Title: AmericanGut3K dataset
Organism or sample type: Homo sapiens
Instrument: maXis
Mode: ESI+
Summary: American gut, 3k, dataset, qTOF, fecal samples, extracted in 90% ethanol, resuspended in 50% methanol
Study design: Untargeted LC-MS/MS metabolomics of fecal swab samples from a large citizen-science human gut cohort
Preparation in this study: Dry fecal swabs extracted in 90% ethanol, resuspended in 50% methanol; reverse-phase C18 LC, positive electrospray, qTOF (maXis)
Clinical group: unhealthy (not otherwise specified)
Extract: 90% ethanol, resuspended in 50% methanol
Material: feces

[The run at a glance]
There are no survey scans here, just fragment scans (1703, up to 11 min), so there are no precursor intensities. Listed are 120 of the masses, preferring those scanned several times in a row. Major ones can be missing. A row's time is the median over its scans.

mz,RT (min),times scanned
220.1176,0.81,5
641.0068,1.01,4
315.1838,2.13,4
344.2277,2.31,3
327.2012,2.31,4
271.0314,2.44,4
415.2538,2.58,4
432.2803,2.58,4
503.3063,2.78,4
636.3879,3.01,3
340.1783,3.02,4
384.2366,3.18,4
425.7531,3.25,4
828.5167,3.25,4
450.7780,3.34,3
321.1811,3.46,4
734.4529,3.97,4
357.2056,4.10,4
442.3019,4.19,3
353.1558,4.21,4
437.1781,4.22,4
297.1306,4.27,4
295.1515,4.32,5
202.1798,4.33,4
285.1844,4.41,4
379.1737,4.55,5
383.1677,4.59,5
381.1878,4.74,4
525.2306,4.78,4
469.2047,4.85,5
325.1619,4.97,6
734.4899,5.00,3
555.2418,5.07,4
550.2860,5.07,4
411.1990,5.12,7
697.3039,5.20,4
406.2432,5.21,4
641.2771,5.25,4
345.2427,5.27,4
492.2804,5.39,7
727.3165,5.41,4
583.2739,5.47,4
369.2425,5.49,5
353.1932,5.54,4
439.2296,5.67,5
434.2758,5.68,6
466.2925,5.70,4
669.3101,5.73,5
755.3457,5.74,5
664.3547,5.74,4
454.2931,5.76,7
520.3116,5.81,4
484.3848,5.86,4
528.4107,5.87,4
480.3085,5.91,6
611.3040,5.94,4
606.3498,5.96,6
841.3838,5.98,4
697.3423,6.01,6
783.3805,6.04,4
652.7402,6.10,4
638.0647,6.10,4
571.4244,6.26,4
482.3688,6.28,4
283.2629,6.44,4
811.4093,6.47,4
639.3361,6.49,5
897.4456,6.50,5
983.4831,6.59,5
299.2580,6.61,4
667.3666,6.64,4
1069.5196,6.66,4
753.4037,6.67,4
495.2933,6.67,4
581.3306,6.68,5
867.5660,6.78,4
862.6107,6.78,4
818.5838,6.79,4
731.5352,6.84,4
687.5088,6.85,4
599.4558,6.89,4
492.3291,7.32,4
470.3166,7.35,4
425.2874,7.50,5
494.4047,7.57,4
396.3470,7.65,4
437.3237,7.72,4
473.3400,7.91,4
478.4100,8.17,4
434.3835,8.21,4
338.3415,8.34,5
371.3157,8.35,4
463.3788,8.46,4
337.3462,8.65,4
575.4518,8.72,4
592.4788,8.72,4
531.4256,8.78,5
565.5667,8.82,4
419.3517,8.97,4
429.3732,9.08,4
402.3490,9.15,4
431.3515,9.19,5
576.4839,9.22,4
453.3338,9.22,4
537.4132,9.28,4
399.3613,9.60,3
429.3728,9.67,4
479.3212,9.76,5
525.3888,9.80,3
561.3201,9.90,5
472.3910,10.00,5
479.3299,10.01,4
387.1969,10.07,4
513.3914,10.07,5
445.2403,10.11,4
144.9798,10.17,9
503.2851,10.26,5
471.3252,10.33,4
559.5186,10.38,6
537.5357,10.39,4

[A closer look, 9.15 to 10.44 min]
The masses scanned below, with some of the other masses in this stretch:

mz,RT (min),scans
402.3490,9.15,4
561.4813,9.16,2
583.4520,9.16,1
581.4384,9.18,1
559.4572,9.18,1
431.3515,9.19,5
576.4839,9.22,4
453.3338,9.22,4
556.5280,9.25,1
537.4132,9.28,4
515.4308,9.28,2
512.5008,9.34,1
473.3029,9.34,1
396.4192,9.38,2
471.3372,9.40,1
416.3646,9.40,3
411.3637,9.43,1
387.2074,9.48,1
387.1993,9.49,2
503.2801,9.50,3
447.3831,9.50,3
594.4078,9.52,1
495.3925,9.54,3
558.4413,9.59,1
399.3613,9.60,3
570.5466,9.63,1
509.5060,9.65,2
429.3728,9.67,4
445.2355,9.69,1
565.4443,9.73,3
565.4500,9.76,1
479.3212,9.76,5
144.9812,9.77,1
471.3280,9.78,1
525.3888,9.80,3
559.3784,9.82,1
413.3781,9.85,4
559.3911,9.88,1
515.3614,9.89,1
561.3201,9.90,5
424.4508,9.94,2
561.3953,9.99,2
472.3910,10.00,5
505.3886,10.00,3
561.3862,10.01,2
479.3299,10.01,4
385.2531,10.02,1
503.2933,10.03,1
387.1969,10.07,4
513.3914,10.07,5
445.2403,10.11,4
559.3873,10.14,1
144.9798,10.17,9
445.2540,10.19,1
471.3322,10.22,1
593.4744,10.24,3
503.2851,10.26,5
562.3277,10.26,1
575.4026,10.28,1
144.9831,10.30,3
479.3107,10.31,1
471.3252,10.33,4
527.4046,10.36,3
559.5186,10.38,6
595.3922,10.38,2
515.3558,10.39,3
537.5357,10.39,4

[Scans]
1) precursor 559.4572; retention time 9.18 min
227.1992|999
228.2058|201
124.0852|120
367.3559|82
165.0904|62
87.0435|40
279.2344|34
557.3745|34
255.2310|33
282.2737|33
Tentatively CCCCCCCCCCCC(=O)OCCOCCOCCOCCOC(=O)CCCCCCCCCCC or a related isomer (C32H62O7, [M+H]+). Estimated probability 0.64.
Annotated peaks:
- 165.0904: C10H13O2+
- 227.1992: C14H27O2+
- 367.3559: C24H47O2+

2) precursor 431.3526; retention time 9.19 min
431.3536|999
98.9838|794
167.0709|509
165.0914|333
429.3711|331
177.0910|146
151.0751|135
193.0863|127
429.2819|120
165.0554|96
The ion is C28H47O3+. A better scan would help confirm this.

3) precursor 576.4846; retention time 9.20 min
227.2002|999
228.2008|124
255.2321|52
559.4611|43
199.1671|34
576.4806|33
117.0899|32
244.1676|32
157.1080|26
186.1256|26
Elutes with scan 1, and together they fit one molecule, C32H62O7, as [M+H]+ there and [M+NH4]+ here. The ion is then C32H66NO7+.
Annotated peaks:
- 227.2002: C14H27O2+
- 255.2321: C16H31O2+
- 576.4806: C32H66NO7+ precursor

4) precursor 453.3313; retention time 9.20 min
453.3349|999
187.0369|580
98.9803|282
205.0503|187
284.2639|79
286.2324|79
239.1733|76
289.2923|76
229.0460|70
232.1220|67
Best ion formula, uncertain: C23H50O6P+. A better scan would help confirm this.

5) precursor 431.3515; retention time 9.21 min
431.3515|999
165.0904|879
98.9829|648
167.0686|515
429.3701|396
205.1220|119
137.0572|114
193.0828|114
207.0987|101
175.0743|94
Best ion formula, uncertain: C28H47O3+. A better scan would help confirm this.

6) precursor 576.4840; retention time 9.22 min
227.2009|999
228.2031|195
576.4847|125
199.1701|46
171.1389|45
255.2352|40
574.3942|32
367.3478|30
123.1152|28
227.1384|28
Elutes with scan 1, and together they fit one molecule, C32H62O7, as [M+H]+ there and [M+NH4]+ here. The ion is then C32H66NO7+.
Annotated peaks:
- 199.1701: C12H23O2+
- 227.2009: C14H27O2+
- 576.4847: C32H66NO7+ precursor

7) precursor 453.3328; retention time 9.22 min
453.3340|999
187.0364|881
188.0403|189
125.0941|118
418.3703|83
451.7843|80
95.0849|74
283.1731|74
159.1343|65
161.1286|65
Best ion formula, uncertain: C30H45O3+. A better scan would help confirm this. Much of the strong signal is not assigned to this ion.

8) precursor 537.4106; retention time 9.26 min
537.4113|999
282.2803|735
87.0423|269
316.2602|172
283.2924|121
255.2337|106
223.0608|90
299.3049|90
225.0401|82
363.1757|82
Best ion formula, uncertain: C30H58NaO6+. Another ion of the same compound would help confirm this.

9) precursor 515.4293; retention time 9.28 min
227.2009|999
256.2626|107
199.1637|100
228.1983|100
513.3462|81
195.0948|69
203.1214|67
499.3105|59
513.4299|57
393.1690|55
Best ion formula, uncertain: C30H59O6+. Estimated probability 0.81.
Chance of each structure for C30H58O6 [M+H]+:
- 2-[2-(2-dodecanoyloxyethoxy)ethoxy]ethyl dodecanoate, CCCCCCCCCCCC(=O)OCCOCCOCCOC(=O)CCCCCCCCCCC 0.14
- not listed 0.86
Annotated peaks:
- 227.2009: C14H27O2+

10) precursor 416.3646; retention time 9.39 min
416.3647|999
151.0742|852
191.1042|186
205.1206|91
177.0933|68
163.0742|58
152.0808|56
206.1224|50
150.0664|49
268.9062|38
By mass alone: 152.0808 C7H10N3O+. Tentative formulas, best first: C26H46N3O+ 0.11.

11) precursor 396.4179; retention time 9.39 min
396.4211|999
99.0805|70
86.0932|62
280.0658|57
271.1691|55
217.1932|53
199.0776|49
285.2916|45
Best ion formula, uncertain: C26H54NO+. A better scan would help confirm this.

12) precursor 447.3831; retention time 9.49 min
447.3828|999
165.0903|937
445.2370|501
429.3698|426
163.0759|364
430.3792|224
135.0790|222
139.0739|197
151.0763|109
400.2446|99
C29H51O3+; most likely C29H50O3 as [M+H]+. No structure assigned. A better scan would help confirm this. Estimated probability 0.71.
Chance of each structure for C29H50O3 [M+H]+:
- Tocopherylquinone, CC1=C(C)C(=O)C(CCC(C)(O)CCCC(C)CCCC(C)CCCC(C)C)=C(C)C1=O 0.22
- Cc1c(O)c(C)c2c(c1CO)OC(C)(CCCC(C)CCCC(C)CCCC(C)C)CC2 0.14
- Cc1c(C)c2c(c(C)c1O)CCC(C)(CCCC(C)CC(O)CC(C)CCCC(C)C)O2 0.13
- Cc1c(C)c2c(c(C)c1O)CCC(C)(CCCC(C)CCCC(C)CCC(O)C(C)C)O2 0.07
- Cc1c(C)c2c(c(C)c1O)CCC(C)(CCCC(C)CCCC(C)CCCC(C)(C)O)O2 0.05
- not listed 0.39
Annotated peaks:
- 163.0759: C10H11O2+
- 165.0903: C10H13O2+
- 429.3698: C29H49O2+ (loss of H2O)
- 430.3792: C29H50O2+•
- 447.3828: C29H51O3+ precursor

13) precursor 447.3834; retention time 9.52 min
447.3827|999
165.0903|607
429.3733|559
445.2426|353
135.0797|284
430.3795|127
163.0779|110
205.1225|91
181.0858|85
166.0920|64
C29H51O3+; most likely C29H50O3 as [M+H]+. No structure assigned. Estimated probability 0.76.
Chance of each structure for C29H50O3 [M+H]+:
- Tocopherylquinone, CC1=C(C)C(=O)C(CCC(C)(O)CCCC(C)CCCC(C)CCCC(C)C)=C(C)C1=O 0.28
- CC1=C(C)C2(O)OC(C)(CCCC(C)CCCC(C)CCCC(C)C)CCC2=C(C)C1=O 0.12
- CC1=C(C)C2=C(CCC(C)(CCCC(C)CCCC(C)CCCC(C)C)O2)C(C)(O)C1=O 0.11
- Cc1c(O)c(C)c2c(c1CO)OC(C)(CCCC(C)CCCC(C)CCCC(C)C)CC2 0.11
- CC1=C(C)C(=O)C2(CCC(C)CCCC(C)CCCC(C)CCCC(C)C)OC2(C)C1=O 0.11
- not listed 0.27
Annotated peaks:
- 135.0797: C9H11O+
- 165.0903: C10H13O2+
- 181.0858: C10H13O3+
- 205.1225: C13H17O2+
- 429.3733: C29H49O2+ (loss of H2O)
- 447.3827: C29H51O3+ precursor

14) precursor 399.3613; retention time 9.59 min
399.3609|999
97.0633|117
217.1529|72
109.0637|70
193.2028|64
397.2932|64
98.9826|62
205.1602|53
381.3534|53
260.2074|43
The ion is C28H47O+. A better scan would help confirm this.

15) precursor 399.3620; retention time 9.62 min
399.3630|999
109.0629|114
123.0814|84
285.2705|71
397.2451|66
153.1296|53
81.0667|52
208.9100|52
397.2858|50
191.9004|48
Best ion formula, uncertain: C28H47O+.

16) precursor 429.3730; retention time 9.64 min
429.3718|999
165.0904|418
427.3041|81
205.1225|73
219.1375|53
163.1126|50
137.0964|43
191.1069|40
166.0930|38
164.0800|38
C29H49O2+; most likely C29H48O2 as [M+H]+. No structure assigned. Estimated probability 0.72. Class: Prenol lipids.
Annotated peaks:
- 137.0964: C9H13O+
- 165.0904: C10H13O2+
- 191.1069: C12H15O2+
- 205.1225: C13H17O2+
- 219.1375: C14H19O2+
- 429.3718: C29H49O2+ precursor

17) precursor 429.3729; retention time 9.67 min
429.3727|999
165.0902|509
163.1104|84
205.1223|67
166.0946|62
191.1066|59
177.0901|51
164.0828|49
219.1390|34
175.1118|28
C29H49O2+; most likely C29H48O2 as [M+H]+. No structure assigned. Estimated probability 0.73. Class: Prenol lipids.
Annotated peaks:
- 163.1104: C11H15O+
- 165.0902: C10H13O2+
- 175.1118: C12H15O+
- 177.0901: C11H13O2+
- 191.1066: C12H15O2+
- 205.1223: C13H17O2+
- 429.3727: C29H49O2+ precursor

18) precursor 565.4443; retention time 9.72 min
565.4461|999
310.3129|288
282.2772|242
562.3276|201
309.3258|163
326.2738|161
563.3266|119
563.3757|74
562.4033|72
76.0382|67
Best ion formula, uncertain: C32H62NaO6+. Another ion of the same compound would help confirm this.

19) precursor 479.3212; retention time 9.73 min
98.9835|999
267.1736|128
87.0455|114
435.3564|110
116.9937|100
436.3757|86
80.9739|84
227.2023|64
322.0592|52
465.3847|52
Best ion formula, uncertain: C28H47O4S+. A better scan would help confirm this. Much of the strong signal is not assigned to this ion.

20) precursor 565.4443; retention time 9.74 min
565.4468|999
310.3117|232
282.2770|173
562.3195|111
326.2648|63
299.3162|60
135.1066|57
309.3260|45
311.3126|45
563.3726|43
Best ion formula, uncertain: C32H62NaO6+. Another ion of the same compound would help confirm this.

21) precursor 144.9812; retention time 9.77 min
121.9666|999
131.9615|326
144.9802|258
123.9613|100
Likely inorganic or metal-containing ion. Estimated probability 0.80.

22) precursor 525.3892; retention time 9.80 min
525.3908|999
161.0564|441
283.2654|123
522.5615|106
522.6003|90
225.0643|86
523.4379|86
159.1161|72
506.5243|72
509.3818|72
By mass alone: 159.1161 C12H15+.

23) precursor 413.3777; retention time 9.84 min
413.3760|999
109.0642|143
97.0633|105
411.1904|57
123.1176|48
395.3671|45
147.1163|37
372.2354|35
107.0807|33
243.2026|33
The ion is C29H49O+.

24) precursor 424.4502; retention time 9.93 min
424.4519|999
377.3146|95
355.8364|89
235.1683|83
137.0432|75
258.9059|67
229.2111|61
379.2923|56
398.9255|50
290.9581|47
Best ion formula, uncertain: C28H58NO+. A better scan would help confirm this.

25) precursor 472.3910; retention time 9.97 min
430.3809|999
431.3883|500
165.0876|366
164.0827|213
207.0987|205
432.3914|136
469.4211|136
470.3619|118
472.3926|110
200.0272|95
Mass differences fit C2H2O to 430.3809.

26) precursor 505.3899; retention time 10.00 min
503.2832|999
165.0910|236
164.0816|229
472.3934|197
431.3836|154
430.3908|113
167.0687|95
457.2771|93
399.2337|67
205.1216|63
Best ion formula, uncertain: C31H53O5+. Much of the strong signal is not assigned to this ion.

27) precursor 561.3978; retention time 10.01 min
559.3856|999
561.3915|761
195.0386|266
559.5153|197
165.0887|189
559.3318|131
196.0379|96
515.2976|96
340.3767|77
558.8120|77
Unknown.

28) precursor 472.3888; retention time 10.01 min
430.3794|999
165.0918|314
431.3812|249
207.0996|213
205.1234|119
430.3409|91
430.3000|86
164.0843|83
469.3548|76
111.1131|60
Mass differences fit C2H2O to 430.3794.

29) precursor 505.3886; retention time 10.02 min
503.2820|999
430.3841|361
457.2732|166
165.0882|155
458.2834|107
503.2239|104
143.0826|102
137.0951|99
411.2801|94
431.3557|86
Best ion formula, uncertain: C31H53O5+. Much of the strong signal is not assigned to this ion.

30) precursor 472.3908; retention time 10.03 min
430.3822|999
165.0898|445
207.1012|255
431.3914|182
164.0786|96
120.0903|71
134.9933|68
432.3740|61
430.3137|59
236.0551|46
Tentative formulas, best first: C27H55NO3P+ 0.13.

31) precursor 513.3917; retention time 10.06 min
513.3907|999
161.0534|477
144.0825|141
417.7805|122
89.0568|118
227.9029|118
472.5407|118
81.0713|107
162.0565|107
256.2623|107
Best ion formula, uncertain: C33H53O4+. A better scan would help confirm this. Much of the strong signal is not assigned to this ion.

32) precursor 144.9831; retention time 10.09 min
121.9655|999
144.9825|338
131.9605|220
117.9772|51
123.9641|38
Best ion formula, uncertain: C5H2N2NaS+. A better scan would help confirm this. Much of the strong signal is not assigned to this ion.

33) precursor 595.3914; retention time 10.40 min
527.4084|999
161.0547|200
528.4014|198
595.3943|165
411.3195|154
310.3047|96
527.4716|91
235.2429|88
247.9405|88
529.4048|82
Unassigned.

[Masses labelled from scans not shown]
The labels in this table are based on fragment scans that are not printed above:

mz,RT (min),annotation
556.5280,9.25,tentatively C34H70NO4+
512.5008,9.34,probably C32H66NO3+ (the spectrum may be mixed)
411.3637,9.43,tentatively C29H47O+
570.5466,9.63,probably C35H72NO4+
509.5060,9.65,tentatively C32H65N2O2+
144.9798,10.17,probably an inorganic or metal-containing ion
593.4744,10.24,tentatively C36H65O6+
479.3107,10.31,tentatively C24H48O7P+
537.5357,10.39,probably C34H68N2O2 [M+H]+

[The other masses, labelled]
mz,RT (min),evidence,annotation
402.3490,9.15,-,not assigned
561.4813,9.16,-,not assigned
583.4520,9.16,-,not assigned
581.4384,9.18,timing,"probably [M+Na]+ of the molecule that gives 559.4572 (C32H62O7), usually a lab contaminant"
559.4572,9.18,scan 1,"tentatively CCCCCCCCCCCC(=O)OCCOCCOCCOCCOC(=O)CCCCCCCCCCC or an isomer, C32H62O7 [M+H]+, usually a lab contaminant"
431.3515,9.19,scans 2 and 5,probably C28H47O3+
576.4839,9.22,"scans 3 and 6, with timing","probably [M+NH4]+ of the molecule that gives 559.4572 (C32H62O7), usually a lab contaminant"
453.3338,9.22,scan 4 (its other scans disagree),tentatively C23H50O6P+
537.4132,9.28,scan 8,tentatively C30H58NaO6+
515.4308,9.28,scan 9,tentatively C30H59O6+
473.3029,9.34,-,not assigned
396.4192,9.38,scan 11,tentatively C26H54NO+
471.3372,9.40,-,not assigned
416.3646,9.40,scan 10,not assigned
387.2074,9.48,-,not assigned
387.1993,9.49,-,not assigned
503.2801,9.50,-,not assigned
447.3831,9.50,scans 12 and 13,probably C29H50O3 [M+H]+
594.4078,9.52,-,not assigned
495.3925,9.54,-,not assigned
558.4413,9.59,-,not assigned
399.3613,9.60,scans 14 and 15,probably C28H47O+
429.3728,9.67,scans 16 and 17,probably C29H48O2 [M+H]+
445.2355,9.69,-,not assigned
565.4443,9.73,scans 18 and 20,tentatively C32H62NaO6+
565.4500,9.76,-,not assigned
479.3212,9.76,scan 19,tentatively C28H47O4S+ (the spectrum may be mixed)
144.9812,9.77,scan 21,probably an inorganic or metal-containing ion
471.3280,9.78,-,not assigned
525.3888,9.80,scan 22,not assigned
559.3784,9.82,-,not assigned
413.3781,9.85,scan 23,probably C29H49O+
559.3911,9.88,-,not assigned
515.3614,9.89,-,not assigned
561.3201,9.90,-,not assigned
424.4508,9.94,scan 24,tentatively C28H58NO+
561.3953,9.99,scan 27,not assigned
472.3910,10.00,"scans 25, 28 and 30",not assigned
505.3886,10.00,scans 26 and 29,tentatively C31H53O5+ (the spectrum may be mixed)
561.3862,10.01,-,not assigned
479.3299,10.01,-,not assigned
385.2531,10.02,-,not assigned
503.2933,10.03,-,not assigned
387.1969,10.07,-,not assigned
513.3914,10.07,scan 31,tentatively C33H53O4+ (the spectrum may be mixed)
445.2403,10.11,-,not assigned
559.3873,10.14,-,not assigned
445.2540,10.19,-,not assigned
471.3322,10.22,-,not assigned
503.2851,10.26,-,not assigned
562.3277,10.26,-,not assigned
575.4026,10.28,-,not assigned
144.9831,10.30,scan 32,tentatively C5H2N2NaS+ (the spectrum may be mixed)
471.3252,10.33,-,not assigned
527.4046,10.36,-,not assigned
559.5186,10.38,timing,probably [M+Na]+ of the molecule that gives 537.5357 (C34H68N2O2)
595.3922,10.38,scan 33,not assigned
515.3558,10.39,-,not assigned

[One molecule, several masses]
- At 9.18 min, 3 masses probably come from one molecule, tentatively CCCCCCCCCCCC(=O)OCCOCCOCCOCCOC(=O)CCCCCCCCCCC or an isomer (C32H62O7), usually a lab contaminant: 559.4572 [M+H]+, 581.4384 [M+Na]+ and 576.4839 [M+NH4]+.
- At 10.39 min, 2 masses probably come from one molecule, C34H68N2O2: 537.5357 [M+H]+ and 559.5186 [M+Na]+.